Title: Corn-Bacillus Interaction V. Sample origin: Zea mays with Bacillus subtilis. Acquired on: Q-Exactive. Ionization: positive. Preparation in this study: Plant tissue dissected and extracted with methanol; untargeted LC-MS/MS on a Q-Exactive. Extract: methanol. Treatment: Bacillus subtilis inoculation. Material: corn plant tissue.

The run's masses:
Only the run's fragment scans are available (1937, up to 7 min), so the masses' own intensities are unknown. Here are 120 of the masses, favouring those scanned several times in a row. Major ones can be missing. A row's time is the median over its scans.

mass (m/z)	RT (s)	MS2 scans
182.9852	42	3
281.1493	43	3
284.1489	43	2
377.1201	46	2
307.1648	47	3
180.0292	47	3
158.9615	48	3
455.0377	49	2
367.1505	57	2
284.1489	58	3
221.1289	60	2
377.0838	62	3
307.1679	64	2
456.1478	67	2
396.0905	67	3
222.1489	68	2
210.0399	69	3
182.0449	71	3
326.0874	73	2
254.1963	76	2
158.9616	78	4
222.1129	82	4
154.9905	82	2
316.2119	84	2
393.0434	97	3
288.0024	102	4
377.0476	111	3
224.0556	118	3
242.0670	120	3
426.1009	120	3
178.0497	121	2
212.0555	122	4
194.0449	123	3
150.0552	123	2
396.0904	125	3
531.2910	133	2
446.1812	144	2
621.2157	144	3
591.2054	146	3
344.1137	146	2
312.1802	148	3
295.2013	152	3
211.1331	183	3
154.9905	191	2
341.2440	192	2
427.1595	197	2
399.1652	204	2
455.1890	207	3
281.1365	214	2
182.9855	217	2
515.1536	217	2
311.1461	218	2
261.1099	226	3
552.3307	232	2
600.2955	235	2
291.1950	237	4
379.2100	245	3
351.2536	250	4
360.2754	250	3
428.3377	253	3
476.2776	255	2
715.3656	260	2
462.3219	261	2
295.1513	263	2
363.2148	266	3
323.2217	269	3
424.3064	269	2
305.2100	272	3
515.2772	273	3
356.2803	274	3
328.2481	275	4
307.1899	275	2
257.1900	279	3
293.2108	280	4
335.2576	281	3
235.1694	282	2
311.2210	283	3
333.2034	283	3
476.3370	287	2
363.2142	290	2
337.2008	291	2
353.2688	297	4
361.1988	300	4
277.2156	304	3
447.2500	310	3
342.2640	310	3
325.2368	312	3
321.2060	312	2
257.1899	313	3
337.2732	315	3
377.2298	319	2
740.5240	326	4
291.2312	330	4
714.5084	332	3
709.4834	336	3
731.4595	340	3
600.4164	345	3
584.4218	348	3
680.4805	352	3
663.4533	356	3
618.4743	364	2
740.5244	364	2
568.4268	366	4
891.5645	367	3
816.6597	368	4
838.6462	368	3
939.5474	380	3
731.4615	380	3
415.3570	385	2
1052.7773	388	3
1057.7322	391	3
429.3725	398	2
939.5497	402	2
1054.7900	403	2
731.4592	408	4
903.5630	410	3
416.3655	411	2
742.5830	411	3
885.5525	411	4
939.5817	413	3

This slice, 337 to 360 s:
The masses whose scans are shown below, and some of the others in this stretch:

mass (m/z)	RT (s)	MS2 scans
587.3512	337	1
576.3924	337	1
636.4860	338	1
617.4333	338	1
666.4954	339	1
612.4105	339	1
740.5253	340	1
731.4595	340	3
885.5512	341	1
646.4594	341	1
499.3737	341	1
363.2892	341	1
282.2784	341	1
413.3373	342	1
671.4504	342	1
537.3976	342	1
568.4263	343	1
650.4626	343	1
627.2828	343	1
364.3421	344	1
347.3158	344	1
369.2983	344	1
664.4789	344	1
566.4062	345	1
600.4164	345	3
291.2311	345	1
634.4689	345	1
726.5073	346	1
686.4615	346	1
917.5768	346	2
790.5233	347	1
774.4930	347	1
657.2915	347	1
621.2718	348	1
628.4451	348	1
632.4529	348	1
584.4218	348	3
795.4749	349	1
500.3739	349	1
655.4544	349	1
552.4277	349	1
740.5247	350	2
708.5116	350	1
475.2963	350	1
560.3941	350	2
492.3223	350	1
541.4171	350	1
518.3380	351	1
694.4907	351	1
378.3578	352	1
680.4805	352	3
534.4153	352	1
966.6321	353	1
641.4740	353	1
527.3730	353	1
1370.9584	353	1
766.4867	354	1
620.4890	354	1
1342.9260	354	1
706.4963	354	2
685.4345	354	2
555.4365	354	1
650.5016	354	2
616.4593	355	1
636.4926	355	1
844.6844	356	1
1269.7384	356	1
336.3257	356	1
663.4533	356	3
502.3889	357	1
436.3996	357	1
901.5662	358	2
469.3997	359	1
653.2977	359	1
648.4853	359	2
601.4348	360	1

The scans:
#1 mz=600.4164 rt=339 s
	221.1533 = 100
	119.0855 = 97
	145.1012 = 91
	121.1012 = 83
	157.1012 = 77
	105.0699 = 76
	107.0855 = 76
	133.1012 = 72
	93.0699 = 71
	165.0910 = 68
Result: Formula candidates: C36H59NO4P+, score 0.13. Fragments with one fitting formula: 157.1012 C12H13+, 145.1012 C11H13+, 133.1012 C10H13+, 121.1012 C9H13+, 119.0855 C9H11+, 107.0855 C8H11+, 105.0699 C8H9+, 93.0699 C7H9+.

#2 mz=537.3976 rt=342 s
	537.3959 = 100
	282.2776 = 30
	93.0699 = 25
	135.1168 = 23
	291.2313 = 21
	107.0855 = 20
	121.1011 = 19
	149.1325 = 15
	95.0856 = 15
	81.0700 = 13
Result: Best ion formula, uncertain: C35H53O4+. Another ion of the same compound would help confirm this. Confidence 0.51.
Assigned peaks: m/z 81.0700 C6H9+ | m/z 93.0699 C7H9+ | m/z 95.0856 C7H11+ | m/z 107.0855 C8H11+ | m/z 121.1011 C9H13+ | m/z 135.1168 C10H15+ | m/z 149.1325 C11H17+ | m/z 291.2313 C19H31O2+ | m/z 537.3959 precursor

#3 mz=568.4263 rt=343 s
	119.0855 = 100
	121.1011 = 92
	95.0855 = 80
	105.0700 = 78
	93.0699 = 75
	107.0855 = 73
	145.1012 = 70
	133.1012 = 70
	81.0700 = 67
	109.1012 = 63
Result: Fragments with one fitting formula: 145.1012 C11H13+, 133.1012 C10H13+, 121.1011 C9H13+, 119.0855 C9H11+, 109.1012 C8H13+, 107.0855 C8H11+, 105.0700 C8H9+, 95.0855 C7H11+, 93.0699 C7H9+, 81.0700 C6H9+.

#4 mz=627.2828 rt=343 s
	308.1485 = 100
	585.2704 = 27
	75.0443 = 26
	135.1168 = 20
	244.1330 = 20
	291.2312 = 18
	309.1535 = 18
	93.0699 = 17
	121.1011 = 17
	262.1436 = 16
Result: Losses from the precursor: C2H2O to 585.2704. Fragments with one fitting formula: 135.1168 C10H15+, 121.1011 C9H13+, 93.0699 C7H9+, 75.0443 C3H7O2+.

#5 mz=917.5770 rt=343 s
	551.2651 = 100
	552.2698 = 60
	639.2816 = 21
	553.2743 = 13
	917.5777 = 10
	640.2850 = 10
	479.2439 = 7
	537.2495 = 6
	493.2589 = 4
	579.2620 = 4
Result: Best ion formula, uncertain: C56H77N4O7+. Confidence 0.68.
Candidates for C56H76N4O7 [M+H]+, with the chance of each: C=Cc1c(C)c2cc3nc(c4c5nc(cc6[nH]c(cc1[nH]2)c(C)c6CC)C(C)=C5C(=O)OC4(OC)C(=O)OC)C(CCC(=O)OCC=C(C)CCCC(C)CCCC(C)CCCC(C)C)C3C 0.17 | C=Cc1c2[nH]c(c1C)C=C1N=C(C(=C(O)C(=O)OC)C3=NC(=CC4=NC(=C2)C(C)=C4CC)C(C)=C3C(=O)OC)C(CCC(=O)OCC=C(C)CCCC(C)CCCC(C)CCCC(C)C)C1C 0.06 | none of these 0.77
Assigned peaks: m/z 537.2495 C32H33N4O4+ | m/z 551.2651 C33H35N4O4+ | m/z 552.2698 C30H38N3O7+ | m/z 579.2620 C34H35N4O5+ | m/z 639.2816 C36H39N4O7+ | m/z 917.5777 precursor

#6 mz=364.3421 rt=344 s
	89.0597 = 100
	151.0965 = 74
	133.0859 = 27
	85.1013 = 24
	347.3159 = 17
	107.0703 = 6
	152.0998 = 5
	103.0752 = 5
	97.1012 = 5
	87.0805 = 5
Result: [M+NH4]+ of C20H42O4; a weak lead is 2-[2-(2-tetradecoxyethoxy)ethoxy]ethanol, CCCCCCCCCCCCCCOCCOCCOCCO or something close to it. Confidence 0.60. Likely class: Organooxygen compounds.
Assigned peaks: m/z 85.1013 C6H13+ | m/z 87.0805 C5H11O+ | m/z 97.1012 C7H13+ | m/z 103.0752 C5H11O2+ | m/z 107.0703 C4H11O3+ | m/z 151.0965 C6H15O4+ | m/z 347.3159 C20H43O4+ (NH3 lost)

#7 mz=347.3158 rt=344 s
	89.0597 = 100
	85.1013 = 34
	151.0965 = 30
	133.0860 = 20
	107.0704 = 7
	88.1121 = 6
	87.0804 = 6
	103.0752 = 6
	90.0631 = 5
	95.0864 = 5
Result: Appears at about the same time as scan 6, and together they fit one molecule, C20H42O4, as [M+NH4]+ there and [M+H]+ here. So this ion is probably C20H43O4+.
Assigned peaks: m/z 85.1013 C6H13+ | m/z 87.0804 C5H11O+ | m/z 95.0864 C7H11+ | m/z 103.0752 C5H11O2+ | m/z 107.0704 C4H11O3+ | m/z 151.0965 C6H15O4+

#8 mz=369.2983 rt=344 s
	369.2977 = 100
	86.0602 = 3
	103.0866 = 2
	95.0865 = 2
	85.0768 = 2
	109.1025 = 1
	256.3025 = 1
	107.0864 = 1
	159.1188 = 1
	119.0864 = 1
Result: Comes out with scan 6, and the two masses fit one molecule, C20H42O4, as [M+NH4]+ there and [M+Na]+ here. That would make the ion C20H42NaO4+.

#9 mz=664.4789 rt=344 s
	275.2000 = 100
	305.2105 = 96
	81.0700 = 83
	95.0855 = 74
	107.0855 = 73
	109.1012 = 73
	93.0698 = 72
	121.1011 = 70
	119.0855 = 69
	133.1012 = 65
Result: Formula candidates: C38H66NO8+, score 0.35. Fragments with one fitting formula: 133.1012 C10H13+, 121.1011 C9H13+, 119.0855 C9H11+, 109.1012 C8H13+, 107.0855 C8H11+, 95.0855 C7H11+, 93.0698 C7H9+, 81.0700 C6H9+.

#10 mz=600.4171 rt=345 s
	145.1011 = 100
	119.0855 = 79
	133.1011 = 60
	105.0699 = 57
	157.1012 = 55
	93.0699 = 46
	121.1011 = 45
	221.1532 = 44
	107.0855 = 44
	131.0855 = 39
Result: Best ion formula, uncertain: C40H55O4+. The selected precursor is its M+1 isotope peak. Confidence 0.63.

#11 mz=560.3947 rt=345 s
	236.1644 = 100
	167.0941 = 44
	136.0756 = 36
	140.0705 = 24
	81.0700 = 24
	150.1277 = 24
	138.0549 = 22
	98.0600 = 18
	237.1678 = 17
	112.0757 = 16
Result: Formula candidates: C33H54NO6+, score 0.55. Assuming C33H54NO6+: assigned ions: 236.1644 C14H22NO2+, 150.1277 C10H16N+, 81.0700 C6H9+.

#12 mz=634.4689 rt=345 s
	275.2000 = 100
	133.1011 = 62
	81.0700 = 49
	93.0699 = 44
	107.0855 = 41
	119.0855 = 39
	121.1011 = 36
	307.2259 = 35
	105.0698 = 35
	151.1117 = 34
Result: Best ion formula, uncertain: C37H64NO7+. Confidence 0.60.
Assigned peaks: m/z 81.0700 C6H9+ | m/z 93.0699 C7H9+ | m/z 105.0698 C8H9+ | m/z 107.0855 C8H11+ | m/z 119.0855 C9H11+ | m/z 121.1011 C9H13+ | m/z 133.1011 C10H13+ | m/z 151.1117 C10H15O+ | m/z 275.2000 C18H27O2+ | m/z 307.2259 C19H31O3+

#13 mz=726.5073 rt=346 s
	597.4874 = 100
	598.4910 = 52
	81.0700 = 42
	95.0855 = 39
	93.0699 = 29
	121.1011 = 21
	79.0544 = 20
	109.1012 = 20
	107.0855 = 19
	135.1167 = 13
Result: [M+NH4]+ of C40H69O8P; a weak lead is CCC=CCC=CCC=CCCCCCCCC(=O)OC(COC(=O)CCCCCCCC=CCC=CCCCCC)COP(=O)(O)OC or something close to it. Confidence 0.65. Likely class: Glycerophospholipids.
Assigned peaks: m/z 79.0544 C6H7+ | m/z 81.0700 C6H9+ | m/z 93.0699 C7H9+ | m/z 95.0855 C7H11+ | m/z 107.0855 C8H11+ | m/z 109.1012 C8H13+ | m/z 121.1011 C9H13+ | m/z 135.1167 C10H15+

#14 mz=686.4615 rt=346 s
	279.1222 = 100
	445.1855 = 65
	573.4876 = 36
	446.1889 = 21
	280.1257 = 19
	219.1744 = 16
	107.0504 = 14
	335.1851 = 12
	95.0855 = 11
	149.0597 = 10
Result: Best ion formula, uncertain: C40H64NO8+. Confidence 0.67.
Candidates for C40H60O8 [M+NH4]+, with the chance of each: CC(C)(C)c1cc(CCC(=O)OCC2(COC(=O)CCc3cc(C(C)(C)C)c(O)c(C(C)(C)C)c3)COCOC2)cc(C(C)(C)C)c1O (in silico) 0.15 | none of these 0.85
Assigned peaks: m/z 95.0855 C7H11+ | m/z 107.0504 C7H7O+ | m/z 149.0597 C9H9O2+ | m/z 219.1744 C15H23O+ | m/z 279.1222 C15H19O5+ | m/z 335.1851 C19H27O5+ | m/z 445.1855 C24H29O8+

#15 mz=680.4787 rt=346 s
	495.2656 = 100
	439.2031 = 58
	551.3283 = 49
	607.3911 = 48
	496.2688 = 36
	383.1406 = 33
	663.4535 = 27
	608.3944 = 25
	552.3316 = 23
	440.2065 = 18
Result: Likely Tris(2,4-di-tert-butylphenyl)phosphate, CC(C)(C)c1ccc(OP(=O)(Oc2ccc(C(C)(C)C)cc2C(C)(C)C)Oc2ccc(C(C)(C)C)cc2C(C)(C)C)c(C(C)(C)C)c1 (C42H63O4P, [M+NH4]+). Confidence 0.82. Likely class: Organic phosphoric acids and derivatives.
Candidates for C42H63O4P [M+NH4]+, with the chance of each: Tris(2,4-di-tert-butylphenyl)phosphate, CC(C)(C)c1ccc(OP(=O)(Oc2ccc(C(C)(C)C)cc2C(C)(C)C)Oc2ccc(C(C)(C)C)cc2C(C)(C)C)c(C(C)(C)C)c1 0.82 | none of these 0.18
Assigned peaks: m/z 383.1406 C22H24O4P+ | m/z 439.2031 C26H32O4P+ | m/z 495.2656 C30H40O4P+ | m/z 551.3283 C34H48O4P+ | m/z 607.3911 C38H56O4P+ (C4H11N lost) | m/z 608.3944 C38H57O4P+• | m/z 663.4535 C42H64O4P+ (NH3 lost)

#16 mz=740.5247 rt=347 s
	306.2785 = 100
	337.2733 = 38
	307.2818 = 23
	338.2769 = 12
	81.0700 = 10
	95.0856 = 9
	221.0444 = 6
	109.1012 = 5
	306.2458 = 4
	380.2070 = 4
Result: Likely formula C41H74NO8P ([M+H]+, ion C41H75NO8P+). Confidence 0.88. Likely class: Glycerophospholipids. A better scan would help confirm this.
Assigned peaks: m/z 81.0700 C6H9+ | m/z 95.0856 C7H11+ | m/z 109.1012 C8H13+ | m/z 221.0444 C11H9O5+ | m/z 306.2785 C20H36NO+ | m/z 337.2733 C21H37O3+

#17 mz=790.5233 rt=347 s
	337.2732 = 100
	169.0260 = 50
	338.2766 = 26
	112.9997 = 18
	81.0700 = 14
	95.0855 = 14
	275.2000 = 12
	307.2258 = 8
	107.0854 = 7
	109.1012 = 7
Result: Fragments with one fitting formula: 109.1012 C8H13+, 107.0854 C8H11+, 95.0855 C7H11+, 81.0700 C6H9+.

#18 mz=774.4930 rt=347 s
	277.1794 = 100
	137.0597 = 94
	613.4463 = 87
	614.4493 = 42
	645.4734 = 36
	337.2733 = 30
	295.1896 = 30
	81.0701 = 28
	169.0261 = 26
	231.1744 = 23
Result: Fragments with one fitting formula: 81.0701 C6H9+.

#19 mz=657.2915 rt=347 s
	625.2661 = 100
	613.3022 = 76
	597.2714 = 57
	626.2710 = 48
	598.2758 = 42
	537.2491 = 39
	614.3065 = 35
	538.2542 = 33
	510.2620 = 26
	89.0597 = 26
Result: Best ion formula, uncertain: C36H41N4O8+. Confidence 0.74. Likely class: Tetrapyrroles and derivatives.
Assigned peaks: m/z 538.2542 C29H36N3O7+ | m/z 597.2714 C34H37N4O6+ (C2H4O2 lost) | m/z 613.3022 C35H41N4O6+ (CO2 lost) | m/z 625.2661 C35H37N4O7+ (CH4O lost)

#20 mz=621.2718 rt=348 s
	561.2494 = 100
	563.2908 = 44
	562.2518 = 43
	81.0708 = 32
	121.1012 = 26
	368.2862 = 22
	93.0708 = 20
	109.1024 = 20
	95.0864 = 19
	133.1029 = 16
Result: Best ion formula, uncertain: C36H37N4O6+. Another ion of the same compound would help confirm this. Confidence 0.67.
Assigned peaks: m/z 81.0708 C6H9+ | m/z 93.0708 C7H9+ | m/z 95.0864 C7H11+ | m/z 109.1024 C8H13+ | m/z 121.1012 C9H13+ | m/z 561.2494 C34H33N4O4+ (C2H4O2 lost)

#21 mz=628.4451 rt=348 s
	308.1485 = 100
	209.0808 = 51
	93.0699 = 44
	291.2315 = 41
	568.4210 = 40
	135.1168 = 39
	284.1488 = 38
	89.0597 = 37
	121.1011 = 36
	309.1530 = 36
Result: Best ion formula, uncertain: C34H62NO9+. A better scan would help confirm this. Confidence 0.67.
Assigned peaks: m/z 93.0699 C7H9+ | m/z 121.1011 C9H13+ | m/z 135.1168 C10H15+ | m/z 209.0808 C11H13O4+ | m/z 284.1488 C14H22NO5+ | m/z 291.2315 C19H31O2+ | m/z 308.1485 C16H22NO5+ | m/z 568.4210 C32H58NO7+ (C2H4O2 lost)

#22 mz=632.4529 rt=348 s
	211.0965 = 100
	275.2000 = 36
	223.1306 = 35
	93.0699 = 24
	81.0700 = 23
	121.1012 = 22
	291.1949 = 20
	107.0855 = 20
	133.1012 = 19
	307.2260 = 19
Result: Fragments with one fitting formula: 133.1012 C10H13+, 121.1012 C9H13+, 107.0855 C8H11+, 93.0699 C7H9+, 81.0700 C6H9+.

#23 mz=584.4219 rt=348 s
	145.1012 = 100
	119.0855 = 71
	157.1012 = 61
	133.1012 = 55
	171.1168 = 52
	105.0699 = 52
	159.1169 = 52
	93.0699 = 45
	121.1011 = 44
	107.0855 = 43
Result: Fragments with one fitting formula: 171.1168 C13H15+, 159.1169 C12H15+, 157.1012 C12H13+, 145.1012 C11H13+, 133.1012 C10H13+, 121.1011 C9H13+, 119.0855 C9H11+, 107.0855 C8H11+, 105.0699 C8H9+, 93.0699 C7H9+.

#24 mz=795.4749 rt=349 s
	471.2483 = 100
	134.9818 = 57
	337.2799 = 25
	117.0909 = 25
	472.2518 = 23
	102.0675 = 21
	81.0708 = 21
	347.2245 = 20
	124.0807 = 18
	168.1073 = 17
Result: Fragments with one fitting formula: 81.0708 C6H9+.

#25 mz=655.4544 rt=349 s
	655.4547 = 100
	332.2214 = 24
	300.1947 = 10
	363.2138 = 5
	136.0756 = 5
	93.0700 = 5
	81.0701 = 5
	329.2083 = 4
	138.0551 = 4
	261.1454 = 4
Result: Fragments with one fitting formula: 93.0700 C7H9+, 81.0701 C6H9+.

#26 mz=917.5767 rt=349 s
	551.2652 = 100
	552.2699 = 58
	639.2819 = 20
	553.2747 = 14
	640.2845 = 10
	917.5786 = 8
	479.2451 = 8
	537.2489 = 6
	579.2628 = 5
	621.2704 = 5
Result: Best ion formula, uncertain: C56H77N4O7+. Confidence 0.68.
Candidates for C56H76N4O7 [M+H]+, with the chance of each: C=Cc1c(C)c2cc3nc(c4c5nc(cc6[nH]c(cc1[nH]2)c(C)c6CC)C(C)=C5C(=O)OC4(OC)C(=O)OC)C(CCC(=O)OCC=C(C)CCCC(C)CCCC(C)CCCC(C)C)C3C 0.17 | C=Cc1c2[nH]c(c1C)C=C1N=C(C(=C(O)C(=O)OC)C3=NC(=CC4=NC(=C2)C(C)=C4CC)C(C)=C3C(=O)OC)C(CCC(=O)OCC=C(C)CCCC(C)CCCC(C)CCCC(C)C)C1C 0.06 | none of these 0.77
Assigned peaks: m/z 537.2489 C32H33N4O4+ | m/z 551.2652 C33H35N4O4+ | m/z 552.2699 C30H38N3O7+ | m/z 579.2628 C34H35N4O5+ | m/z 621.2704 C36H37N4O6+ | m/z 639.2819 C36H39N4O7+ | m/z 917.5786 precursor

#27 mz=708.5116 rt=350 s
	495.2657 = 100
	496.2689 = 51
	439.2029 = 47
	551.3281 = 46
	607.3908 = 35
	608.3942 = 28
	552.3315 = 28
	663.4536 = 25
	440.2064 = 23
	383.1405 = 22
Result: Losses from the precursor: C2H7N to 663.4536.

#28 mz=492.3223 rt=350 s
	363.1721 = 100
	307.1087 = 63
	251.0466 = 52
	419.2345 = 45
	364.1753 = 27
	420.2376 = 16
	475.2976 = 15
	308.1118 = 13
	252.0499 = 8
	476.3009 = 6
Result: Tentatively bis(2,4-ditert-butylphenyl) hydrogen phosphate, CC(C)(C)c1ccc(OP(=O)(O)Oc2ccc(C(C)(C)C)cc2C(C)(C)C)c(C(C)(C)C)c1 (C28H43O4P, [M+NH4]+). Confidence 0.64. Likely class: Organic phosphoric acids and derivatives.
Candidates for C28H43O4P [M+NH4]+, with the chance of each: bis(2,4-ditert-butylphenyl) hydrogen phosphate, CC(C)(C)c1ccc(OP(=O)(O)Oc2ccc(C(C)(C)C)cc2C(C)(C)C)c(C(C)(C)C)c1 0.64 | bis(2,6-ditert-butylphenyl) hydrogen phosphate, CC(C)(C)c1cccc(C(C)(C)C)c1OP(=O)(O)Oc1c(C(C)(C)C)cccc1C(C)(C)C 0.04 | bis(3,5-ditert-butylphenyl) hydrogen phosphate, CC(C)(C)c1cc(OP(=O)(O)Oc2cc(C(C)(C)C)cc(C(C)(C)C)c2)cc(C(C)(C)C)c1 0.03 | none of these 0.29
Assigned peaks: m/z 251.0466 C12H12O4P+ | m/z 307.1087 C16H20O4P+ | m/z 363.1721 C20H28O4P+ | m/z 419.2345 C24H36O4P+ (C4H11N lost) | m/z 475.2976 C28H44O4P+ (NH3 lost)

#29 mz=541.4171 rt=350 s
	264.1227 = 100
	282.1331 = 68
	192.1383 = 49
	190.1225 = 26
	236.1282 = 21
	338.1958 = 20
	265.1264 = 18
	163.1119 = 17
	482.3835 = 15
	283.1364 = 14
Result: Unknown.

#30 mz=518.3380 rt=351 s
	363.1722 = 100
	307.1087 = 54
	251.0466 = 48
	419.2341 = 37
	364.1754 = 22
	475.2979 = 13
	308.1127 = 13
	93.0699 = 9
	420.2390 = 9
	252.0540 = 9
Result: Best ion formula, uncertain: C30H49NO4P+. Confidence 0.70.
Assigned peaks: m/z 93.0699 C7H9+ | m/z 251.0466 C12H12O4P+ | m/z 307.1087 C16H20O4P+ | m/z 363.1722 C20H28O4P+ | m/z 419.2341 C24H36O4P+ (C6H13N lost) | m/z 475.2979 C28H44O4P+ (C2H5N lost)

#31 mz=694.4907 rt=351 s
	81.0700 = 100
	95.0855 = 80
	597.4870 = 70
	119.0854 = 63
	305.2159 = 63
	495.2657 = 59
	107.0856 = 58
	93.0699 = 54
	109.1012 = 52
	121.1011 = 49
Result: Fragments with one fitting formula: 121.1011 C9H13+, 119.0854 C9H11+, 109.1012 C8H13+, 107.0856 C8H11+, 95.0855 C7H11+, 93.0699 C7H9+, 81.0700 C6H9+.

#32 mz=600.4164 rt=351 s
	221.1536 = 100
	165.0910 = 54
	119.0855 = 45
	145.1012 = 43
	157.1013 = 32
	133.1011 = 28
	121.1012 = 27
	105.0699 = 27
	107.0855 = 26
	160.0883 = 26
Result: Best ion formula, uncertain: C40H55O4+. The selected precursor is its M+1 isotope peak. Confidence 0.85.

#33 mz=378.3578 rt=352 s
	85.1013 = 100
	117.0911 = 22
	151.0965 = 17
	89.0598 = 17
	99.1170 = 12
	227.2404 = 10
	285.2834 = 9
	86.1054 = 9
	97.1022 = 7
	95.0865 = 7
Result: [M+NH4]+ of C21H44O4; a weak lead is 1-[1-(1-dodecoxypropan-2-yloxy)propan-2-yloxy]propan-2-ol, CCCCCCCCCCCCOCC(C)OCC(C)OCC(C)O or something close to it. Confidence 0.54. Likely class: Organooxygen compounds.
Assigned peaks: m/z 85.1013 C6H13+ | m/z 95.0865 C7H11+ | m/z 97.1022 C7H13+ | m/z 99.1170 C7H15+ | m/z 117.0911 C6H13O2+ | m/z 151.0965 C6H15O4+

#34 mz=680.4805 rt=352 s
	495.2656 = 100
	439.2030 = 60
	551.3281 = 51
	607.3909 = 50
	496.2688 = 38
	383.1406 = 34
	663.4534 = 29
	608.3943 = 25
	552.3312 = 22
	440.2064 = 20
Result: Likely Tris(2,4-di-tert-butylphenyl)phosphate, CC(C)(C)c1ccc(OP(=O)(Oc2ccc(C(C)(C)C)cc2C(C)(C)C)Oc2ccc(C(C)(C)C)cc2C(C)(C)C)c(C(C)(C)C)c1 (C42H63O4P, [M+NH4]+). Confidence 0.86. Likely class: Organic phosphoric acids and derivatives.
Candidates for C42H63O4P [M+NH4]+, with the chance of each: Tris(2,4-di-tert-butylphenyl)phosphate, CC(C)(C)c1ccc(OP(=O)(Oc2ccc(C(C)(C)C)cc2C(C)(C)C)Oc2ccc(C(C)(C)C)cc2C(C)(C)C)c(C(C)(C)C)c1 0.86 | none of these 0.14
Assigned peaks: m/z 383.1406 C22H24O4P+ | m/z 439.2030 C26H32O4P+ | m/z 495.2656 C30H40O4P+ | m/z 551.3281 C34H48O4P+ | m/z 607.3909 C38H56O4P+ (C4H11N lost) | m/z 663.4534 C42H64O4P+ (NH3 lost)

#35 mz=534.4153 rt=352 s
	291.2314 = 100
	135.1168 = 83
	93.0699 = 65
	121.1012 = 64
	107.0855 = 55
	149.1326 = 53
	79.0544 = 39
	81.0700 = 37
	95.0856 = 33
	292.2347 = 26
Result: Best ion formula, uncertain: C32H56NO5+.
Assigned peaks: m/z 79.0544 C6H7+ | m/z 81.0700 C6H9+ | m/z 93.0699 C7H9+ | m/z 95.0856 C7H11+ | m/z 107.0855 C8H11+ | m/z 121.1012 C9H13+ | m/z 135.1168 C10H15+ | m/z 149.1326 C11H17+ | m/z 291.2314 C19H31O2+

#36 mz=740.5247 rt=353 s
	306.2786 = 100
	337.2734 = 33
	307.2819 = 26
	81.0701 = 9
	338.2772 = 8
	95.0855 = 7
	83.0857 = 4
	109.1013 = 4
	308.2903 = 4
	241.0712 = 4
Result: Likely formula C41H74NO8P ([M+H]+, ion C41H75NO8P+). Confidence 0.85. Likely class: Glycerophospholipids. A better scan would help confirm this.
Assigned peaks: m/z 81.0701 C6H9+ | m/z 83.0857 C6H11+ | m/z 95.0855 C7H11+ | m/z 109.1013 C8H13+ | m/z 306.2786 C20H36NO+ | m/z 337.2734 C21H37O3+

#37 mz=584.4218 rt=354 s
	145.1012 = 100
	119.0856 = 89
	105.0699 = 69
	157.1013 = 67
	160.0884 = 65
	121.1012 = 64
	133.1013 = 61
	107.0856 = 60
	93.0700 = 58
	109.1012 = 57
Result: Fragments with one fitting formula: 157.1013 C12H13+, 145.1012 C11H13+, 133.1013 C10H13+, 121.1012 C9H13+, 119.0856 C9H11+, 109.1012 C8H13+, 107.0856 C8H11+, 105.0699 C8H9+, 93.0700 C7H9+.

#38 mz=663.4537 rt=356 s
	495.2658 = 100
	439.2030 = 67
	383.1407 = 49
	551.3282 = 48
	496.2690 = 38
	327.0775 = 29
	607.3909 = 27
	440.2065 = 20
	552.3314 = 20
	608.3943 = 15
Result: Elutes with scan 15, and together they fit one molecule, C42H63O4P, as [M+NH4]+ there and [M+H]+ here. Putatively Tris(2,4-di-tert-butylphenyl)phosphate (C42H63O4P, [M+H]+): CC(C)(C)c1ccc(OP(=O)(Oc2ccc(C(C)(C)C)cc2C(C)(C)C)Oc2ccc(C(C)(C)C)cc2C(C)(C)C)c(C(C)(C)C)c1. Belongs to Organic acids and derivatives > Organic phosphoric acids and derivatives.
Assigned peaks: m/z 327.0775 C18H16O4P+ | m/z 383.1407 C22H24O4P+ | m/z 439.2030 C26H32O4P+ | m/z 495.2658 C30H40O4P+ | m/z 551.3282 C34H48O4P+ | m/z 607.3909 C38H56O4P+ (C4H8 lost) | m/z 608.3943 C38H57O4P+•

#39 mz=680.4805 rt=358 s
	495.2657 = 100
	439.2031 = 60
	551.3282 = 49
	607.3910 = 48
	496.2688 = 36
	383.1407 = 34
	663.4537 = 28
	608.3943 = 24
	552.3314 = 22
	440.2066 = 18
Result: Likely Tris(2,4-di-tert-butylphenyl)phosphate, CC(C)(C)c1ccc(OP(=O)(Oc2ccc(C(C)(C)C)cc2C(C)(C)C)Oc2ccc(C(C)(C)C)cc2C(C)(C)C)c(C(C)(C)C)c1 (C42H63O4P, [M+NH4]+). Confidence 0.86. Likely class: Organic phosphoric acids and derivatives.
Candidates for C42H63O4P [M+NH4]+, with the chance of each: Tris(2,4-di-tert-butylphenyl)phosphate, CC(C)(C)c1ccc(OP(=O)(Oc2ccc(C(C)(C)C)cc2C(C)(C)C)Oc2ccc(C(C)(C)C)cc2C(C)(C)C)c(C(C)(C)C)c1 0.86 | none of these 0.14
Assigned peaks: m/z 383.1407 C22H24O4P+ | m/z 439.2031 C26H32O4P+ | m/z 495.2657 C30H40O4P+ | m/z 551.3282 C34H48O4P+ | m/z 607.3910 C38H56O4P+ (C4H11N lost) | m/z 608.3943 C38H57O4P+• | m/z 663.4537 C42H64O4P+ (NH3 lost)

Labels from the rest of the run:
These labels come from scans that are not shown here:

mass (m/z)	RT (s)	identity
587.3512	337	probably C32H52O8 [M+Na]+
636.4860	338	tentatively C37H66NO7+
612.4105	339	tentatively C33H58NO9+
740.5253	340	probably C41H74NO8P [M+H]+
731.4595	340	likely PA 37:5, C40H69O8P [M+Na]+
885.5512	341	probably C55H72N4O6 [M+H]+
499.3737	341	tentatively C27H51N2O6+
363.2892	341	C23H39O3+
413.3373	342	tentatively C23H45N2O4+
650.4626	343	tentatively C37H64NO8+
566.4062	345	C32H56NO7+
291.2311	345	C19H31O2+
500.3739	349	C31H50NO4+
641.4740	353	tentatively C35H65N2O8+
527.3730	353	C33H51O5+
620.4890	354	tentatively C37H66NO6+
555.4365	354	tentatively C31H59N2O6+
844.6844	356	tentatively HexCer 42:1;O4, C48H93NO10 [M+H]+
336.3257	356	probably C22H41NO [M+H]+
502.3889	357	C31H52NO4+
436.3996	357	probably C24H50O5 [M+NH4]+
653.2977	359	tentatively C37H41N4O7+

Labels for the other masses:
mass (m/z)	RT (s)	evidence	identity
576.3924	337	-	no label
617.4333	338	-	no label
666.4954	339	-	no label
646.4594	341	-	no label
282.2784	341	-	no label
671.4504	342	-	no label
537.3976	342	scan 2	tentatively C35H53O4+
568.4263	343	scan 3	no label
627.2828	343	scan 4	no label
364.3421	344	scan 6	tentatively 2-[2-(2-tetradecoxyethoxy)ethoxy]ethanol or an isomer, C20H42O4 [M+NH4]+, usually a lab contaminant
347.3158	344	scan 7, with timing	probably [M+H]+ of the molecule that gives 364.3421 (tentatively 2-[2-(2-tetradecoxyethoxy)ethoxy]ethanol or an isomer), usually a lab contaminant
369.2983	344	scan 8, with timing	probably [M+Na]+ of the molecule that gives 364.3421 (tentatively 2-[2-(2-tetradecoxyethoxy)ethoxy]ethanol or an isomer), usually a lab contaminant
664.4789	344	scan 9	no label
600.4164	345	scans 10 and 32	perhaps an isotope peak of C40H55O4+
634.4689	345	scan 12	tentatively C37H64NO7+
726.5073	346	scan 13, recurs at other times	tentatively CCC=CCC=CCC=CCCCCCCCC(=O)OC(COC(=O)CCCCCCCC=CCC=CCCCCC)COP(=O)(O)OC or an isomer, C40H69O8P [M+NH4]+ (perhaps background, or a peak's tail)
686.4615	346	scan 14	tentatively C40H64NO8+
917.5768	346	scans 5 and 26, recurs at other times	tentatively C56H77N4O7+ (perhaps background, or a peak's tail)
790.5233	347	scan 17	no label
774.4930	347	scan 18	no label
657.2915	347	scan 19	tentatively C36H41N4O8+
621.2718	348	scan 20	tentatively C36H37N4O6+
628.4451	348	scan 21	tentatively C34H62NO9+
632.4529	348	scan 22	no label
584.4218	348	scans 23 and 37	no label
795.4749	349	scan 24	no label
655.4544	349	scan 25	no label
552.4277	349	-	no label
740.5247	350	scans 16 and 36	probably C41H74NO8P [M+H]+
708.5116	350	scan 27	no label
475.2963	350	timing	probably [M+H]+ of the molecule that gives 492.3223 (C28H43O4P), usually a lab contaminant
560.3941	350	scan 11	no label
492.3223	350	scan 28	tentatively bis(2,4-ditert-butylphenyl) hydrogen phosphate, C28H43O4P [M+NH4]+, usually a lab contaminant
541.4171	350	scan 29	no label
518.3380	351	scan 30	tentatively C30H49NO4P+
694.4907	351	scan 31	no label
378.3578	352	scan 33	tentatively 1-[1-(1-dodecoxypropan-2-yloxy)propan-2-yloxy]propan-2-ol or an isomer, C21H44O4 [M+NH4]+, usually a lab contaminant
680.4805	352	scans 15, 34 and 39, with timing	probably [M+NH4]+ of the molecule that gives 663.4533 (putatively Tris(2,4-di-tert-butylphenyl)phosphate), usually a lab contaminant
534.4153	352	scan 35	tentatively C32H56NO5+
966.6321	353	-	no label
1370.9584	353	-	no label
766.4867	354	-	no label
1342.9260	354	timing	probably [2M+NH4]+ of the molecule that gives 663.4533 (putatively Tris(2,4-di-tert-butylphenyl)phosphate), usually a lab contaminant
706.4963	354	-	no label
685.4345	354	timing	probably [M+Na]+ of the molecule that gives 663.4533 (putatively Tris(2,4-di-tert-butylphenyl)phosphate), usually a lab contaminant
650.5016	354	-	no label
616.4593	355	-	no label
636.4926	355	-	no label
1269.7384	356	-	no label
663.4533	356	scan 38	putatively Tris(2,4-di-tert-butylphenyl)phosphate, C42H63O4P [M+H]+, usually a lab contaminant
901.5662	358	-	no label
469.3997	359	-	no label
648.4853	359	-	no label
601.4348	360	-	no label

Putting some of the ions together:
- At 344 s, 3 masses probably come from one molecule, tentatively 2-[2-(2-tetradecoxyethoxy)ethoxy]ethanol or an isomer (C20H42O4), usually a lab contaminant: 364.3421 [M+NH4]+, 347.3158 [M+H]+ and 369.2983 [M+Na]+.
- At 350 s, 2 masses probably come from one molecule, tentatively bis(2,4-ditert-butylphenyl) hydrogen phosphate (C28H43O4P), usually a lab contaminant: 492.3223 [M+NH4]+ and 475.2963 [M+H]+.
- At 356 s, 4 masses probably come from one molecule, putatively Tris(2,4-di-tert-butylphenyl)phosphate (C42H63O4P), usually a lab contaminant: 663.4533 [M+H]+, 685.4345 [M+Na]+, 680.4805 [M+NH4]+ and 1342.9260 [2M+NH4]+.